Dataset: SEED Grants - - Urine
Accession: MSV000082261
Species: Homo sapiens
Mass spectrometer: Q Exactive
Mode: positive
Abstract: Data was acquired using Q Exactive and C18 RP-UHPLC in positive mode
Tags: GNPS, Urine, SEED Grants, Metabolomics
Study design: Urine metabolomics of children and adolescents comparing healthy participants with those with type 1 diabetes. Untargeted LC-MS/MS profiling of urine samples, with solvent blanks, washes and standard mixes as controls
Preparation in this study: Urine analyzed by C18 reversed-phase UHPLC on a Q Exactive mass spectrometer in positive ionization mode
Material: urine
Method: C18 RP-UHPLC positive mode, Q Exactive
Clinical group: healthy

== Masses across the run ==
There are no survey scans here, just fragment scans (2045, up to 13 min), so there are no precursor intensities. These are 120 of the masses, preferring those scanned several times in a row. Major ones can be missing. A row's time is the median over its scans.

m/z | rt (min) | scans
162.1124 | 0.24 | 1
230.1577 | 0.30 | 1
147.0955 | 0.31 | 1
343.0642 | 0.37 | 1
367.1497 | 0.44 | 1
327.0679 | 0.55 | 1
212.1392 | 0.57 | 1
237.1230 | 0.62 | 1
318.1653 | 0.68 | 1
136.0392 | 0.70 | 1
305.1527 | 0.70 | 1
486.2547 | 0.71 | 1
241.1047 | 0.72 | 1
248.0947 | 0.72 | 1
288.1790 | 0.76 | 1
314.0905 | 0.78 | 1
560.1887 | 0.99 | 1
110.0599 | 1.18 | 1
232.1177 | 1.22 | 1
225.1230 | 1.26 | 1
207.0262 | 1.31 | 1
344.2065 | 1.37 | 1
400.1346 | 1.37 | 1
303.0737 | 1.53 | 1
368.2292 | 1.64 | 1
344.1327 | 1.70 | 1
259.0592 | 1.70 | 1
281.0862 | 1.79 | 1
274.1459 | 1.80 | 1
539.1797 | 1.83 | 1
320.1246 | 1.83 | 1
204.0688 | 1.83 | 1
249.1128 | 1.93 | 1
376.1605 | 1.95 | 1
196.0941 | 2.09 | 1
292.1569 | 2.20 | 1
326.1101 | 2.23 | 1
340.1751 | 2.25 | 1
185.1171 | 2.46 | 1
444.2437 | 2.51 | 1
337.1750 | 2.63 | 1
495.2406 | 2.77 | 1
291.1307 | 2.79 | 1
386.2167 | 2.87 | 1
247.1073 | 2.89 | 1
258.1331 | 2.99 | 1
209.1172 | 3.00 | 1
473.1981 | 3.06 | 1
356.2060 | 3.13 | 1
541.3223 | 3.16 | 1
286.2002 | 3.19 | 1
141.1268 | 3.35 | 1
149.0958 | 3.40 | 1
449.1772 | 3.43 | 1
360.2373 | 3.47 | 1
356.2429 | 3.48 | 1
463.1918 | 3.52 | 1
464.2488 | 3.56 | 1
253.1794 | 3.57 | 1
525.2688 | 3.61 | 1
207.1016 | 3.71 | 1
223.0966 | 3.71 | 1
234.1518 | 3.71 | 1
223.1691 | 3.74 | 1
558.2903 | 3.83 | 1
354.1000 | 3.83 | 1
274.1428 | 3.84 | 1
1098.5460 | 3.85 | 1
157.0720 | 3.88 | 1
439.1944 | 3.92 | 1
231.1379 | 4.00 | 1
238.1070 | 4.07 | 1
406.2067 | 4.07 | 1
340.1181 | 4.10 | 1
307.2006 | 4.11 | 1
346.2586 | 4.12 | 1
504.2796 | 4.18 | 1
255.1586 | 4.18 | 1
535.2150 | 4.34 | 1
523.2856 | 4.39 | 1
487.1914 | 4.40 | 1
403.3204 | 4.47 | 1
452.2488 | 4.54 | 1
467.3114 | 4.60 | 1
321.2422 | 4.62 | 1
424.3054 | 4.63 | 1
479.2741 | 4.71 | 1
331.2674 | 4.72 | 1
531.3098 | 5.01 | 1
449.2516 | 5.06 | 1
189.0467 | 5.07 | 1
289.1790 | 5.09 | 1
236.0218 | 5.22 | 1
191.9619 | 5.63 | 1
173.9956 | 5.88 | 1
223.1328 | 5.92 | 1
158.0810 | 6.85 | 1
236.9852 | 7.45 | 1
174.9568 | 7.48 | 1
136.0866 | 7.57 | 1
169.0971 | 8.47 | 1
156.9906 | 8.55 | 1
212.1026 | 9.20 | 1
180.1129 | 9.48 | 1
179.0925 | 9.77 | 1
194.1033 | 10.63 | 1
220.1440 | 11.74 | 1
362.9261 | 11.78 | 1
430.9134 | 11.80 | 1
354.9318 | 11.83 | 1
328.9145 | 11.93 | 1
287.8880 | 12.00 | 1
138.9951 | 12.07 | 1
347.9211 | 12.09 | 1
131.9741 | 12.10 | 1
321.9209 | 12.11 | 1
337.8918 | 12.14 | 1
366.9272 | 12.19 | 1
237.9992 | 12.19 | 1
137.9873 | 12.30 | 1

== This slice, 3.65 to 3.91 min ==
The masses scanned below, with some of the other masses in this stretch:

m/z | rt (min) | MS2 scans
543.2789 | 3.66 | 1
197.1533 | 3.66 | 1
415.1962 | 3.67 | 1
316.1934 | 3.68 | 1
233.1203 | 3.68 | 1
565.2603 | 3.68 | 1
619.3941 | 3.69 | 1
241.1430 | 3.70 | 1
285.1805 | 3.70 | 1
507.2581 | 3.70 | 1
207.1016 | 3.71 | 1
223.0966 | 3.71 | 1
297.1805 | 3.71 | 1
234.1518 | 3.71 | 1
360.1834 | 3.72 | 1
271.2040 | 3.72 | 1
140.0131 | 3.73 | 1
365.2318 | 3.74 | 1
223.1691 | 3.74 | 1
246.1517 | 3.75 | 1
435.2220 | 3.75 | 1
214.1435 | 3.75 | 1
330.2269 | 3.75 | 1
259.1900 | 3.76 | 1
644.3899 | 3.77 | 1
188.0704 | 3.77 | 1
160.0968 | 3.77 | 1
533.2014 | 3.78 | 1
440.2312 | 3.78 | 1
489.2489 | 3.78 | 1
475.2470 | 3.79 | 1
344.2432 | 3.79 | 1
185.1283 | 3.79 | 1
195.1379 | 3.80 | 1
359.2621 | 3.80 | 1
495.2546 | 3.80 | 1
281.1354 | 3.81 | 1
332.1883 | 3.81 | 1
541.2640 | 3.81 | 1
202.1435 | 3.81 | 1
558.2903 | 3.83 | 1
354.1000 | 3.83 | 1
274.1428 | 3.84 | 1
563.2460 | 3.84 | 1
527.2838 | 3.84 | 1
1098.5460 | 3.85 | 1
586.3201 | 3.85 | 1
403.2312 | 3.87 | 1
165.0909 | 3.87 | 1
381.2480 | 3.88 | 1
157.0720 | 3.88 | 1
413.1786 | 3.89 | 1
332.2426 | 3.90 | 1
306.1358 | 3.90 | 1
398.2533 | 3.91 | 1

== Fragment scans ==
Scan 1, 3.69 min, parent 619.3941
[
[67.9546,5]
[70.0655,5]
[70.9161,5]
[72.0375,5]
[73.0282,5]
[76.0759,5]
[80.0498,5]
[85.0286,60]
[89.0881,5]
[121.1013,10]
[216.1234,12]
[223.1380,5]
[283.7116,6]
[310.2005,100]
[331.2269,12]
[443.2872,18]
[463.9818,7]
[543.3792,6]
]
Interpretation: Ion formula probably C34H55N2O8+. Confidence 0.79.
Peak formulas, by exact mass:
  543.3792 C32H51N2O5+ (C2H4O3 lost)
  443.2872 C23H41NO7+•
  331.2269 C21H31O3+
  310.2005 C17H28NO4+
  216.1234 C10H18NO4+
  121.1013 C9H13+
  85.0286 C4H5O2+
  80.0498 C5H6N+
  76.0759 C3H10NO+
  73.0282 C3H5O2+
  70.0655 C4H8N+

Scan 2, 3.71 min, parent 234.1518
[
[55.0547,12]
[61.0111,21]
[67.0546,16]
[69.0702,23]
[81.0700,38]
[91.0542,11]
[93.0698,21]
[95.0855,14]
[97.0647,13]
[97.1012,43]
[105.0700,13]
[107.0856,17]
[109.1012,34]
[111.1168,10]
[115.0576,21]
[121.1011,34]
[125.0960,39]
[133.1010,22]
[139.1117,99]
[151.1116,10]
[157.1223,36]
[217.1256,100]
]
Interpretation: Ion C11H24NO2S+, likely [M+NH4]+ of C11H20O2S; structure open. Confidence 0.75.
Peak formulas, by exact mass:
  217.1256 C11H21O2S+ (NH3 lost)
  157.1223 C9H17O2+ (C2H7NS lost)
  151.1116 C10H15O+
  139.1117 C9H15O+
  133.1010 C10H13+
  125.0960 C8H13O+
  121.1011 C9H13+
  115.0576 C6H11S+ (C5H13NO2 lost)
  111.1168 C8H15+ (C3H9NO2S lost)
  109.1012 C8H13+
  107.0856 C8H11+
  105.0700 C8H9+
  97.1012 C7H13+ (C4H11NO2S lost)
  97.0647 C6H9O+
  95.0855 C7H11+
  93.0698 C7H9+
  91.0542 C7H7+
  81.0700 C6H9+
  69.0702 C5H9+ (C6H15NO2S lost)
  67.0546 C5H7+
  61.0111 C2H5S+ (C9H19NO2 lost)
  55.0547 C4H7+ (C7H17NO2S lost)

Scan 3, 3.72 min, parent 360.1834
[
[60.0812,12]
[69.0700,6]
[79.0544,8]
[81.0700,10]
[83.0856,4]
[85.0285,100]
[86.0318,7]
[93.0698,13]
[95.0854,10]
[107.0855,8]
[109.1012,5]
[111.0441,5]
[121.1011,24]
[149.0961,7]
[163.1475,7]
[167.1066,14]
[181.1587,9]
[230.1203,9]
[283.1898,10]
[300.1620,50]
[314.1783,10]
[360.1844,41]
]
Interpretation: Ion C17H30NO5S+, likely [M+H]+ of C17H29NO5S; structure open. Confidence 0.76.
Peak formulas, by exact mass:
  360.1844 C17H30NO5S+ precursor
  314.1783 C16H28NO3S+ (CH2O2 lost)
  300.1620 C15H26NO3S+ (C2H4O2 lost)
  283.1898 C16H27O4+ (CH3NOS lost)
  230.1203 C11H20NO2S+ (C6H10O3 lost)
  181.1587 C12H21O+ (C5H9NO4S lost)
  167.1066 C10H15O2+ (C7H15NO3S lost)
  163.1475 C12H19+ (C5H11NO5S lost)
  149.0961 C10H13O+
  121.1011 C9H13+
  111.0441 C6H7O2+
  109.1012 C8H13+
  107.0855 C8H11+
  95.0854 C7H11+
  93.0698 C7H9+
  85.0285 C4H5O2+
  83.0856 C6H11+
  81.0700 C6H9+
  79.0544 C6H7+
  69.0700 C5H9+
  60.0812 C3H10N+

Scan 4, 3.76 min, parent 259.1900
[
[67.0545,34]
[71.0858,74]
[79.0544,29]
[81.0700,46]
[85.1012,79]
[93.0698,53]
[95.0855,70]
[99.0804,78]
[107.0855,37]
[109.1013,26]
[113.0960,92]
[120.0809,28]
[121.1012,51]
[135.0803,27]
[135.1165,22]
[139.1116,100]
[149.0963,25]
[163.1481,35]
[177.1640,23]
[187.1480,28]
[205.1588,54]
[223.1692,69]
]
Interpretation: Formula only (level 4): C14H26O4, [M+H]+.
Peak formulas, by exact mass:
  223.1692 C14H23O2+ (2 H2O lost)
  205.1588 C14H21O+ (3 H2O lost)
  187.1480 C14H19+
  177.1640 C13H21+
  163.1481 C12H19+
  139.1116 C9H15O+ (C5H12O3 lost)
  135.1165 C10H15+
  135.0803 C9H11O+
  121.1012 C9H13+
  113.0960 C7H13O+ (C7H14O3 lost)
  109.1013 C8H13+ (C6H14O4 lost)
  107.0855 C8H11+
  99.0804 C6H11O+ (C8H16O3 lost)
  95.0855 C7H11+ (C7H16O4 lost)
  93.0698 C7H9+
  85.1012 C6H13+ (C8H14O4 lost)
  81.0700 C6H9+ (C8H18O4 lost)
  79.0544 C6H7+
  71.0858 C5H11+ (C9H16O4 lost)
  67.0545 C5H7+ (C9H20O4 lost)

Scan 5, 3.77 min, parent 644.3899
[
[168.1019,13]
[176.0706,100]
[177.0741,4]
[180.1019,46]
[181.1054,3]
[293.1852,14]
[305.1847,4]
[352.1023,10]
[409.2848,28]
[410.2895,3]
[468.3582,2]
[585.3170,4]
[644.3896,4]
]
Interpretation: Low-mass fragments fit 168.1019 C9H14NO2+. Candidate ion formulas, none certain: C35H54N3O8+ 0.30. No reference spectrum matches.

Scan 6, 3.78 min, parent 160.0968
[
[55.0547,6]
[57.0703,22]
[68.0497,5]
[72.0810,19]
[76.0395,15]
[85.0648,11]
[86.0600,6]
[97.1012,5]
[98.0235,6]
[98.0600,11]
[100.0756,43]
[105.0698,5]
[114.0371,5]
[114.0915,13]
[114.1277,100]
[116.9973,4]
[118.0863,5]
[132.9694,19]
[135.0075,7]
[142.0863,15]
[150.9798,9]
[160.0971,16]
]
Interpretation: Ion C7H14NO3+, likely [M+H]+ of C7H13NO3; structure open. Confidence 0.96.
Ranked candidates for C7H13NO3 [M+H]+:
  Gly-C5:0, CCCCC(=O)NCC(=O)O, p=8%
  Isovalerylglycine, CC(C)CC(=O)NCC(=O)O, p=4%
  2-methylbutyrylglycine, CCC(C)C(=O)NCC(=O)O, p=3%
  other, p=85%
Peak formulas, by exact mass:
  160.0971 C7H14NO3+ precursor
  142.0863 C7H12NO2+ (H2O lost)
  118.0863 C5H12NO2+ (C2H2O lost)
  114.0915 C6H12NO+ (CH2O2 lost)
  100.0756 C5H10NO+ (C2H4O2 lost)
  98.0600 C5H8NO+ (C2H6O2 lost)
  98.0235 C4H4NO2+
  86.0600 C4H8NO+ (C3H6O2 lost)
  85.0648 C5H9O+ (C2H5NO2 lost)
  76.0395 C2H6NO2+ (C5H8O lost)
  72.0810 C4H10N+ (C3H4O3 lost)
  68.0497 C4H6N+ (C3H8O3 lost)
  57.0703 C4H9+ (C3H5NO3 lost)
  55.0547 C4H7+ (C3H7NO3 lost)

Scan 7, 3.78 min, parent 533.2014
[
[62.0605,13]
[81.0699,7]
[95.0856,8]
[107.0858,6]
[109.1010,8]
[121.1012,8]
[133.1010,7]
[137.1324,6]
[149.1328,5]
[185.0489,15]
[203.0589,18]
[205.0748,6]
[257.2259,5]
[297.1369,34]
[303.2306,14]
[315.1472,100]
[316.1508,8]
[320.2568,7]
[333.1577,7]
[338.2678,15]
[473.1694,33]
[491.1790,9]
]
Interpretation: Low-mass fragments fit 149.1328 C11H17+, 137.1324 C10H17+, 133.1010 C10H13+, 121.1012 C9H13+, 109.1010 C8H13+, 107.0858 C8H11+, 95.0856 C7H11+, 81.0699 C6H9+, 62.0605 C2H8NO+. No formula scored well. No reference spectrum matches.

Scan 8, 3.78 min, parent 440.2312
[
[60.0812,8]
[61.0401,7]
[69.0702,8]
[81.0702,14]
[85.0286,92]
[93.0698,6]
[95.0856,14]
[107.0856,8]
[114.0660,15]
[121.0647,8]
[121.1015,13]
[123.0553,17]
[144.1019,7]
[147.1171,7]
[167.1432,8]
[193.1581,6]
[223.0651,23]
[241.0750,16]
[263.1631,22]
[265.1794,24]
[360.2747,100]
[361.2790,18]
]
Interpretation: Ion C19H38NO8S+, likely [M+H]+ of C19H37NO8S; structure open. Confidence 0.79. Likely class: Fatty Acyls. This scan alone may not settle the call.
Ranked candidates for C19H37NO8S [M+H]+:
  C[N+](C)(C)CC(CC(=O)[O-])OC(=O)CCCCCCCCCCCOS(=O)(=O)O (in silico), p=10%
  CC(CCCCCCCCCC(=O)OC(CC(=O)[O-])C[N+](C)(C)C)OS(=O)(=O)O (in silico), p=4%
  other, p=86%
Peak formulas, by exact mass:
  360.2747 C19H38NO5+ (SO3 lost)
  265.1794 C16H25O3+
  263.1631 C16H23O3+
  223.0651 C11H13NO2S+•
  193.1581 C13H21O+
  167.1432 C11H19O+
  147.1171 C11H15+
  144.1019 C7H14NO2+
  121.1015 C9H13+
  121.0647 C8H9O+
  107.0856 C8H11+
  95.0856 C7H11+
  93.0698 C7H9+
  85.0286 C4H5O2+
  81.0702 C6H9+
  69.0702 C5H9+
  60.0812 C3H10N+

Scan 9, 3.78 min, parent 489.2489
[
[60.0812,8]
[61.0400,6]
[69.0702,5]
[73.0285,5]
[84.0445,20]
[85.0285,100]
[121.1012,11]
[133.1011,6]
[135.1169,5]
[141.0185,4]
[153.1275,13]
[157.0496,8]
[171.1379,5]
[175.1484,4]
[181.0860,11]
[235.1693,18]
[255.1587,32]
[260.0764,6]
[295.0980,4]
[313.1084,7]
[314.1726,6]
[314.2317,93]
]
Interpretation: Low-mass fragments fit 157.0496 C7H9O4+, 153.1275 C10H17O+, 135.1169 C10H15+, 133.1011 C10H13+, 121.1012 C9H13+, 85.0285 C4H5O2+, 84.0445 C4H6NO+, 69.0702 C5H9+, 60.0812 C3H10N+. Candidate ion formulas, none certain: C28H33N4O4+ 0.22. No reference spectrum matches.

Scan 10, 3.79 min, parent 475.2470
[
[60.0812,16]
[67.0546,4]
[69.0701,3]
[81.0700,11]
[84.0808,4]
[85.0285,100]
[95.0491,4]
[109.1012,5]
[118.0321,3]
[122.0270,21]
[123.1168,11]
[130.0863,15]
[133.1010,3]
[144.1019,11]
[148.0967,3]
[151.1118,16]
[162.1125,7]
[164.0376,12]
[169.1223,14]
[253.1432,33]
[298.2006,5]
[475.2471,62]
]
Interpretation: Ion C22H39N2O7S+, likely [M+H]+ of C22H38N2O7S; structure open. Confidence 0.79.
Ranked candidates for C22H38N2O7S [M+H]+:
  CCCCCC=CC(CC(=O)OC(CC(=O)[O-])C[N+](C)(C)C)SCC(NC(C)=O)C(=O)O (in silico), p=15%
  other, p=85%
Peak formulas, by exact mass:
  475.2471 C22H39N2O7S+ precursor
  298.2006 C16H28NO4+ (C6H11NO3S lost)
  253.1432 C14H21O4+
  169.1223 C10H17O2+
  164.0376 C5H10NO3S+
  162.1125 C7H16NO3+
  151.1118 C10H15O+
  144.1019 C7H14NO2+
  130.0863 C6H12NO2+
  123.1168 C9H15+
  122.0270 C3H8NO2S+
  109.1012 C8H13+
  95.0491 C6H7O+
  85.0285 C4H5O2+
  81.0700 C6H9+
  60.0812 C3H10N+

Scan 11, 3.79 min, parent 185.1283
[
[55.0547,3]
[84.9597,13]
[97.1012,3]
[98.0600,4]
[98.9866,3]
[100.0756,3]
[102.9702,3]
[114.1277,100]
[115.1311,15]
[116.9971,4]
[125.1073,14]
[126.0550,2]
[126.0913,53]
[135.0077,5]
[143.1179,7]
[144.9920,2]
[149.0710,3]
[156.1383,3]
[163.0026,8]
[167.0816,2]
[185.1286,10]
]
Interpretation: Ion C9H17N2O2+, likely [M+H]+ of C9H16N2O2; structure open. Confidence 0.79.
Ranked candidates for C9H16N2O2 [M+H]+:
  N-[3-(2-oxopyrrolidin-1-yl)propyl]acetamide, CC(=O)NCCCN1CCCC1=O, p=19%
  other, p=81%
Peak formulas, by exact mass:
  185.1286 C9H17N2O2+ precursor
  143.1179 C7H15N2O+ (C2H2O lost)
  126.0913 C7H12NO+ (C2H5NO lost)
  125.1073 C7H13N2+ (C2H4O2 lost)
  114.1277 C7H16N+ (C2HNO2 lost)

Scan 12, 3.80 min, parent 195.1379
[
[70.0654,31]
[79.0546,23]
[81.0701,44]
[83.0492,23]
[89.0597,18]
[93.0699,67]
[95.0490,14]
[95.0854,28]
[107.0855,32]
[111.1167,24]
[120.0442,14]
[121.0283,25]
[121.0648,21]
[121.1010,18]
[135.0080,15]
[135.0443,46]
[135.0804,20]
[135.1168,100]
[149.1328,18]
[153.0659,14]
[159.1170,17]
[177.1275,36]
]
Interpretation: Precursor loses H2O to 177.1275, 2 H2O to 159.1170, CH2O2 to 149.1328, C2H4O2 to 135.1168. Low-mass fragments fit 149.1328 C11H17+, 135.1168 C10H15+, 135.0804 C9H11O+, 121.1010 C9H13+, 121.0648 C8H9O+, 111.1167 C8H15+, 107.0855 C8H11+, 95.0854 C7H11+, 95.0490 C6H7O+, 93.0699 C7H9+, 89.0597 C4H9O2+, 83.0492 C5H7O+, 81.0701 C6H9+, 79.0546 C6H7+. No formula scored well. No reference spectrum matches.

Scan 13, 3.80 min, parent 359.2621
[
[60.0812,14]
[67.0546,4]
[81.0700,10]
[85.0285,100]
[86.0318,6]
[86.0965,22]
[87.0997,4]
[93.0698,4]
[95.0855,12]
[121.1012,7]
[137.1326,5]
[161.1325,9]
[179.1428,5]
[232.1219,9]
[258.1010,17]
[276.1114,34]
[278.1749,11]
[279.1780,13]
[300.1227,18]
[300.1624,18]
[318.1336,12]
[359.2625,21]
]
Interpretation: Low-mass fragments fit 137.1326 C10H17+, 121.1012 C9H13+, 95.0855 C7H11+, 86.0965 C5H12N+, 85.0285 C4H5O2+, 81.0700 C6H9+, 60.0812 C3H10N+. No formula scored well. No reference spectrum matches.

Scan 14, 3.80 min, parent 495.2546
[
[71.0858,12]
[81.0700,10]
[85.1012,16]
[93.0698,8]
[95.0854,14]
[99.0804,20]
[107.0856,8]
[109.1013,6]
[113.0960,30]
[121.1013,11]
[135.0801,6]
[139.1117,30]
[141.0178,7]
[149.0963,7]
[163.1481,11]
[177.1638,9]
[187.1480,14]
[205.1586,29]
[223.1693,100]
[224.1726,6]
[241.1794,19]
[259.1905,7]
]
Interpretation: Low-mass fragments fit 163.1481 C12H19+, 149.0963 C10H13O+, 139.1117 C9H15O+, 135.0801 C9H11O+, 121.1013 C9H13+, 113.0960 C7H13O+, 109.1013 C8H13+, 107.0856 C8H11+, 99.0804 C6H11O+, 95.0854 C7H11+, 93.0698 C7H9+, 85.1012 C6H13+, 81.0700 C6H9+, 71.0858 C5H11+. Candidate ion formulas, none certain: C21H39N2O11+ 0.47. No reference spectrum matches.

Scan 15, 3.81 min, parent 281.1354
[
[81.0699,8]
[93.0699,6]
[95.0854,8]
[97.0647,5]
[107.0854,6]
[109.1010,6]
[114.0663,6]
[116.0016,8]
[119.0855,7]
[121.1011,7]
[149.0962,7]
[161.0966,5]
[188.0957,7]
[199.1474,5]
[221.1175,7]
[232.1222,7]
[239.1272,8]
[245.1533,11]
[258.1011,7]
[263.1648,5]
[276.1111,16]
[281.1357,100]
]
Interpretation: Ion formula C13H22NaO5+; adduct and structure open. This ion alone may not settle the call. Confidence 0.93.
Peak formulas, by exact mass:
  281.1357 C13H22NaO5+ precursor
  239.1272 C13H19O4+
  221.1175 C13H17O3+
  161.0966 C11H13O+
  149.0962 C10H13O+
  121.1011 C9H13+ (C4H9NaO5 lost)
  119.0855 C9H11+
  109.1010 C8H13+ (C5H9NaO5 lost)
  107.0854 C8H11+ (C5H11NaO5 lost)
  97.0647 C6H9O+ (C7H13NaO4 lost)
  95.0854 C7H11+ (C6H11NaO5 lost)
  93.0699 C7H9+ (C6H13NaO5 lost)
  81.0699 C6H9+

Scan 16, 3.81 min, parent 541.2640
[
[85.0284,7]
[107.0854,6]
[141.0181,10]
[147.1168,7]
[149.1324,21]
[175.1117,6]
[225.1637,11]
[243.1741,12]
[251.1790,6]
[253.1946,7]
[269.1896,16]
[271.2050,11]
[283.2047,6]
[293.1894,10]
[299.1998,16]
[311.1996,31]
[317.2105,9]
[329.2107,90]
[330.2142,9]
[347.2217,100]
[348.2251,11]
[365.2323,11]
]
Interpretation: Tentatively CC12CCC(OC3OC(C(=O)O)C(O)C(O)C3O)CC1CCC1C2C(=O)CC2(C)C1CCC2(O)C(=O)CO or a related isomer (C27H40O11, [M+H]+). Confidence 0.52. Likely class: Steroids and steroid derivatives.
Ranked candidates for C27H40O11 [M+H]+:
  CC12CCC(OC3OC(C(=O)O)C(O)C(O)C3O)CC1CCC1C2C(=O)CC2(C)C1CCC2(O)C(=O)CO, p=33%
  CC12CCC(O)CC1CCC1C2C(=O)CC2(C)C1CCC2(O)C(=O)COC1OC(C(=O)O)C(O)C(O)C1O, p=23%
  other, p=44%
Peak formulas, by exact mass:
  365.2323 C21H33O5+ (C6H8O6 lost)
  347.2217 C21H31O4+ (C6H10O7 lost)
  329.2107 C21H29O3+
  317.2105 C20H29O3+
  311.1996 C21H27O2+
  299.1998 C20H27O2+
  293.1894 C21H25O+
  283.2047 C20H27O+
  271.2050 C19H27O+
  269.1896 C19H25O+
  253.1946 C19H25+
  251.1790 C19H23+
  243.1741 C17H23O+
  225.1637 C17H21+
  175.1117 C12H15O+
  149.1324 C11H17+
  147.1168 C11H15+
  141.0181 C6H5O4+
  107.0854 C8H11+
  85.0284 C4H5O2+

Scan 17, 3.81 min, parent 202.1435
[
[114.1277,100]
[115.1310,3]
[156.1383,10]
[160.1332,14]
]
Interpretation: [M+H]+ of C10H19NO3, probably N-Acetylaminooctanoic acid, CCCCCCC(NC(C)=O)C(=O)O. Confidence 0.73. Likely class: Carboxylic acids and derivatives.
Ranked candidates for C10H19NO3 [M+H]+:
  N-Acetylaminooctanoic acid, CCCCCCC(NC(C)=O)C(=O)O, p=73%
  other, p=27%
Peak formulas, by exact mass:
  160.1332 C8H18NO2+ (C2H2O lost)
  156.1383 C9H18NO+ (CH2O2 lost)
  114.1277 C7H16N+ (C3H4O3 lost)

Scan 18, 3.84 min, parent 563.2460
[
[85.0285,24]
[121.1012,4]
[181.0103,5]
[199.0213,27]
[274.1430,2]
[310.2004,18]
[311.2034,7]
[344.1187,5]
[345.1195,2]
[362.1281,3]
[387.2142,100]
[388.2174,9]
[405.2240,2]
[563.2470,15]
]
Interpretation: Appears at about the same time as scan 16, and together they fit one molecule, C27H40O11, as [M+H]+ there and [M+Na]+ here. The ion is then C27H40NaO11+.
Peak formulas, by exact mass:
  563.2470 C27H40NaO11+ precursor
  387.2142 C21H32NaO5+ (C6H8O6 lost)
  199.0213 C6H8NaO6+
  181.0103 C6H6NaO5+
  85.0285 C4H5O2+

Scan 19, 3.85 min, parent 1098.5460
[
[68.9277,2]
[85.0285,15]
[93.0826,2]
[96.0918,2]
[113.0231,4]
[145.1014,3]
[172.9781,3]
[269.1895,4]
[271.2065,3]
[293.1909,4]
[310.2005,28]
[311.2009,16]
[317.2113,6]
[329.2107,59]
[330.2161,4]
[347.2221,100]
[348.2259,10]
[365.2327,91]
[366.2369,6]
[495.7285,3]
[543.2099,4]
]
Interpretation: Appears at about the same time as scan 16, and the two masses fit one molecule, C27H40O11, as [M+H]+ there and [2M+NH4]+ here. That would make the ion C54H84NO22+.
Peak formulas, by exact mass:
  365.2327 C21H33O5+
  347.2221 C21H31O4+
  329.2107 C21H29O3+
  317.2113 C20H29O3+
  311.2009 C21H27O2+
  310.2005 C17H28NO4+
  85.0285 C4H5O2+

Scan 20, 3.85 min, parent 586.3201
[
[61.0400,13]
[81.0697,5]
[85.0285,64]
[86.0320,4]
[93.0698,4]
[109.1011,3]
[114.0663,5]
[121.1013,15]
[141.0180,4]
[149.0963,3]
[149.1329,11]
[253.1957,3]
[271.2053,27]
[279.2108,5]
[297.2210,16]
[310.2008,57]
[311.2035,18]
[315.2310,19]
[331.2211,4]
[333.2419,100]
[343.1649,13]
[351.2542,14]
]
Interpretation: Low-mass fragments fit 149.1329 C11H17+, 121.1013 C9H13+, 114.0663 C4H8N3O+, 85.0285 C4H5O2+, 81.0697 C6H9+. Candidate ion formulas, none certain: C28H45N5NaO7+ 0.22. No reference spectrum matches.

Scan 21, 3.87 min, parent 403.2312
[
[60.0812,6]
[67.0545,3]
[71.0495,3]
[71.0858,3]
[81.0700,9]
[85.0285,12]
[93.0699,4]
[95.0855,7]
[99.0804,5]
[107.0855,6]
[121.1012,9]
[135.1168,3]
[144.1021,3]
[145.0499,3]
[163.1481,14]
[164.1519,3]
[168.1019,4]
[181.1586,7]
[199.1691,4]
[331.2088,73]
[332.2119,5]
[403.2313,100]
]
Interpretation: Ion formula probably C18H36NaO8+. Confidence 0.63.
Ranked candidates for C18H36O8 [M+Na]+:
  CCC(C)COCCOCCOCCOCCOCCOCCC(=O)O, p=20%
  CCCCCOCCOCCOCCOCCOCCOCCC(=O)O, p=6%
  other, p=74%
Peak formulas, by exact mass:
  403.2313 C18H36NaO8+ precursor
  331.2088 C15H32NaO6+ (C3H4O2 lost)
  199.1691 C12H23O2+
  181.1586 C12H21O+
  163.1481 C12H19+
  121.1012 C9H13+
  107.0855 C8H11+
  99.0804 C6H11O+
  95.0855 C7H11+
  93.0699 C7H9+
  85.0285 C4H5O2+
  81.0700 C6H9+
  71.0858 C5H11+
  71.0495 C4H7O+
  67.0545 C5H7+

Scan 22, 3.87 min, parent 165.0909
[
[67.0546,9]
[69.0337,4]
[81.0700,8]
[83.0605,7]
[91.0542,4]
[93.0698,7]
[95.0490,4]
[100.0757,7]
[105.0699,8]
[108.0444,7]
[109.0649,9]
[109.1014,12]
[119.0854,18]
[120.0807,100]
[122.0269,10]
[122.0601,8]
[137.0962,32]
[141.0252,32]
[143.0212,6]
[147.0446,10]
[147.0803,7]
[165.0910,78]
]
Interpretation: Precursor loses CO to 137.0962, CH2O2 to 119.0854. Low-mass fragments fit 137.0962 C9H13O+, 122.0601 C7H8NO+, 120.0807 C8H10N+, 119.0854 C9H11+, 109.1014 C8H13+, 109.0649 C7H9O+, 108.0444 C6H6NO+, 105.0699 C8H9+, 93.0698 C7H9+, 81.0700 C6H9+, 67.0546 C5H7+. No formula scored well. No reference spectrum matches.

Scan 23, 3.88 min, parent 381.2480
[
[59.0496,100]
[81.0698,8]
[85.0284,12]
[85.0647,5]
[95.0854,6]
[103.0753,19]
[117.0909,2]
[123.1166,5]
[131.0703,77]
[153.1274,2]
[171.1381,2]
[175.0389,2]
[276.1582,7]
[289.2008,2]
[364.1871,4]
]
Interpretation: Ion C18H37O8+, likely [M+H]+ of C18H36O8; structure open. Confidence 0.93. Likely class: Organooxygen compounds.
Ranked candidates for C18H36O8 [M+H]+:
  CC(O)COC(C)COC(C)COC(C)COC(C)COC(C)C(=O)O (in silico), p=18%
  CC(O)COC(C)COC(C)COC(C)C(=O)OC(C)COC(C)CO, p=5%
  CC(O)COC(C)COC(C)COC(C)COC(C)COCCC(=O)O, p=3%
  other, p=74%
Peak formulas, by exact mass:
  131.0703 C6H11O3+
  123.1166 C9H15+
  103.0753 C5H11O2+
  95.0854 C7H11+
  85.0647 C5H9O+
  85.0284 C4H5O2+
  81.0698 C6H9+
  59.0496 C3H7O+

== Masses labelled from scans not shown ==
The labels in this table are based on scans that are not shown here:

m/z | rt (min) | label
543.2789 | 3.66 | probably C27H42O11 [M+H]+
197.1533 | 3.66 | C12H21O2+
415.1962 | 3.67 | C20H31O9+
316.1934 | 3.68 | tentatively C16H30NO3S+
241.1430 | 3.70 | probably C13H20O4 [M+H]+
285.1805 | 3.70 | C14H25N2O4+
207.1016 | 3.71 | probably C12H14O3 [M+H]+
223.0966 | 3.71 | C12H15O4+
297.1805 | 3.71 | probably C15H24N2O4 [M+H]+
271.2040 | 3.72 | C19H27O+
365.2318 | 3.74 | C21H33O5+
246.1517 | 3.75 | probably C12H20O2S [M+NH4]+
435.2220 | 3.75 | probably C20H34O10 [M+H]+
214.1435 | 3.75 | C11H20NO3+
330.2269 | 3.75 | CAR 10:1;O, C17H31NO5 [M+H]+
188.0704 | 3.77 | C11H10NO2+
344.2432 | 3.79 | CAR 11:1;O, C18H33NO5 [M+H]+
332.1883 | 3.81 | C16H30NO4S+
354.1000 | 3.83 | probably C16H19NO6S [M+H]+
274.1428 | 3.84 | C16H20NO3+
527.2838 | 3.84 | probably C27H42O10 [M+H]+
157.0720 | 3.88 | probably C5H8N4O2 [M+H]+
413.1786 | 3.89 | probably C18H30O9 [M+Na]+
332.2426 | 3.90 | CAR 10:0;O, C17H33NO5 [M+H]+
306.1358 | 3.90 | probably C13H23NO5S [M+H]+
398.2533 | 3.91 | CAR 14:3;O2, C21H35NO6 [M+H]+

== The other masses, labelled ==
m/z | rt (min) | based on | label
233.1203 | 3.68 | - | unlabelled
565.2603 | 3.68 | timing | probably [M+Na]+ of the molecule that gives 543.2789 (C27H42O11)
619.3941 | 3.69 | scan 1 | tentatively C34H55N2O8+
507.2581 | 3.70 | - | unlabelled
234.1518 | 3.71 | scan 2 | probably C11H20O2S [M+NH4]+
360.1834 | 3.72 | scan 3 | probably C17H29NO5S [M+H]+
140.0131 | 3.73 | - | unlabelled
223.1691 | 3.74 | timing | probably [M+H-2H2O]+ of the molecule that gives 259.1900 (C14H26O4)
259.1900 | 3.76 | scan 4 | probably C14H26O4 [M+H]+
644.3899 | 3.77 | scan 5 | unlabelled
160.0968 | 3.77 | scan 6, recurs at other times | probably C7H13NO3 [M+H]+ (perhaps background, or a peak's tail)
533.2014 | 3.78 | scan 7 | unlabelled
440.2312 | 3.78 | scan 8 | probably C19H37NO8S [M+H]+
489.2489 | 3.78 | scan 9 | unlabelled
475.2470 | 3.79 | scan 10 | probably C22H38N2O7S [M+H]+
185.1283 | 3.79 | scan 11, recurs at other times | probably C9H16N2O2 [M+H]+ (perhaps background, or a peak's tail)
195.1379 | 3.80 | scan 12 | unlabelled
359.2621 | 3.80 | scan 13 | unlabelled
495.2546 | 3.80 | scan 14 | unlabelled
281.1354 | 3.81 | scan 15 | probably C13H22NaO5+
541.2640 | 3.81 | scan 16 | tentatively CC12CCC(OC3OC(C(=O)O)C(O)C(O)C3O)CC1CCC1C2C(=O)CC2(C)C1CCC2(O)C(=O)CO or an isomer, C27H40O11 [M+H]+
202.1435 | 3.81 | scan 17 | likely N-Acetylaminooctanoic acid, C10H19NO3 [M+H]+
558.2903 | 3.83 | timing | probably [M+NH4]+ of the molecule that gives 541.2640 (C27H40O11)
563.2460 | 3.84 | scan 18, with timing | probably [M+Na]+ of the molecule that gives 541.2640 (C27H40O11)
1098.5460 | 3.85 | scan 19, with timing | probably [2M+NH4]+ of the molecule that gives 541.2640 (C27H40O11)
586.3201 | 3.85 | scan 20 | unlabelled
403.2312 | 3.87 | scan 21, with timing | probably [M+Na]+ of the molecule that gives 381.2480 (C18H36O8)
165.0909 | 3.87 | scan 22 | unlabelled
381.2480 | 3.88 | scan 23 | probably C18H36O8 [M+H]+

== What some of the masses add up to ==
- At 3.66 min, 2 masses probably come from one molecule, C27H42O11: 543.2789 [M+H]+ and 565.2603 [M+Na]+.
- At 3.76 min, 2 masses probably come from one molecule, C14H26O4: 259.1900 [M+H]+ and 223.1691 [M+H-2H2O]+.
- At 3.81 min, 4 masses probably come from one molecule, tentatively CC12CCC(OC3OC(C(=O)O)C(O)C(O)C3O)CC1CCC1C2C(=O)CC2(C)C1CCC2(O)C(=O)CO or an isomer (C27H40O11): 541.2640 [M+H]+, 563.2460 [M+Na]+, 558.2903 [M+NH4]+ and 1098.5460 [2M+NH4]+.
- At 3.88 min, 2 masses probably come from one molecule, C18H36O8: 381.2480 [M+H]+ and 403.2312 [M+Na]+.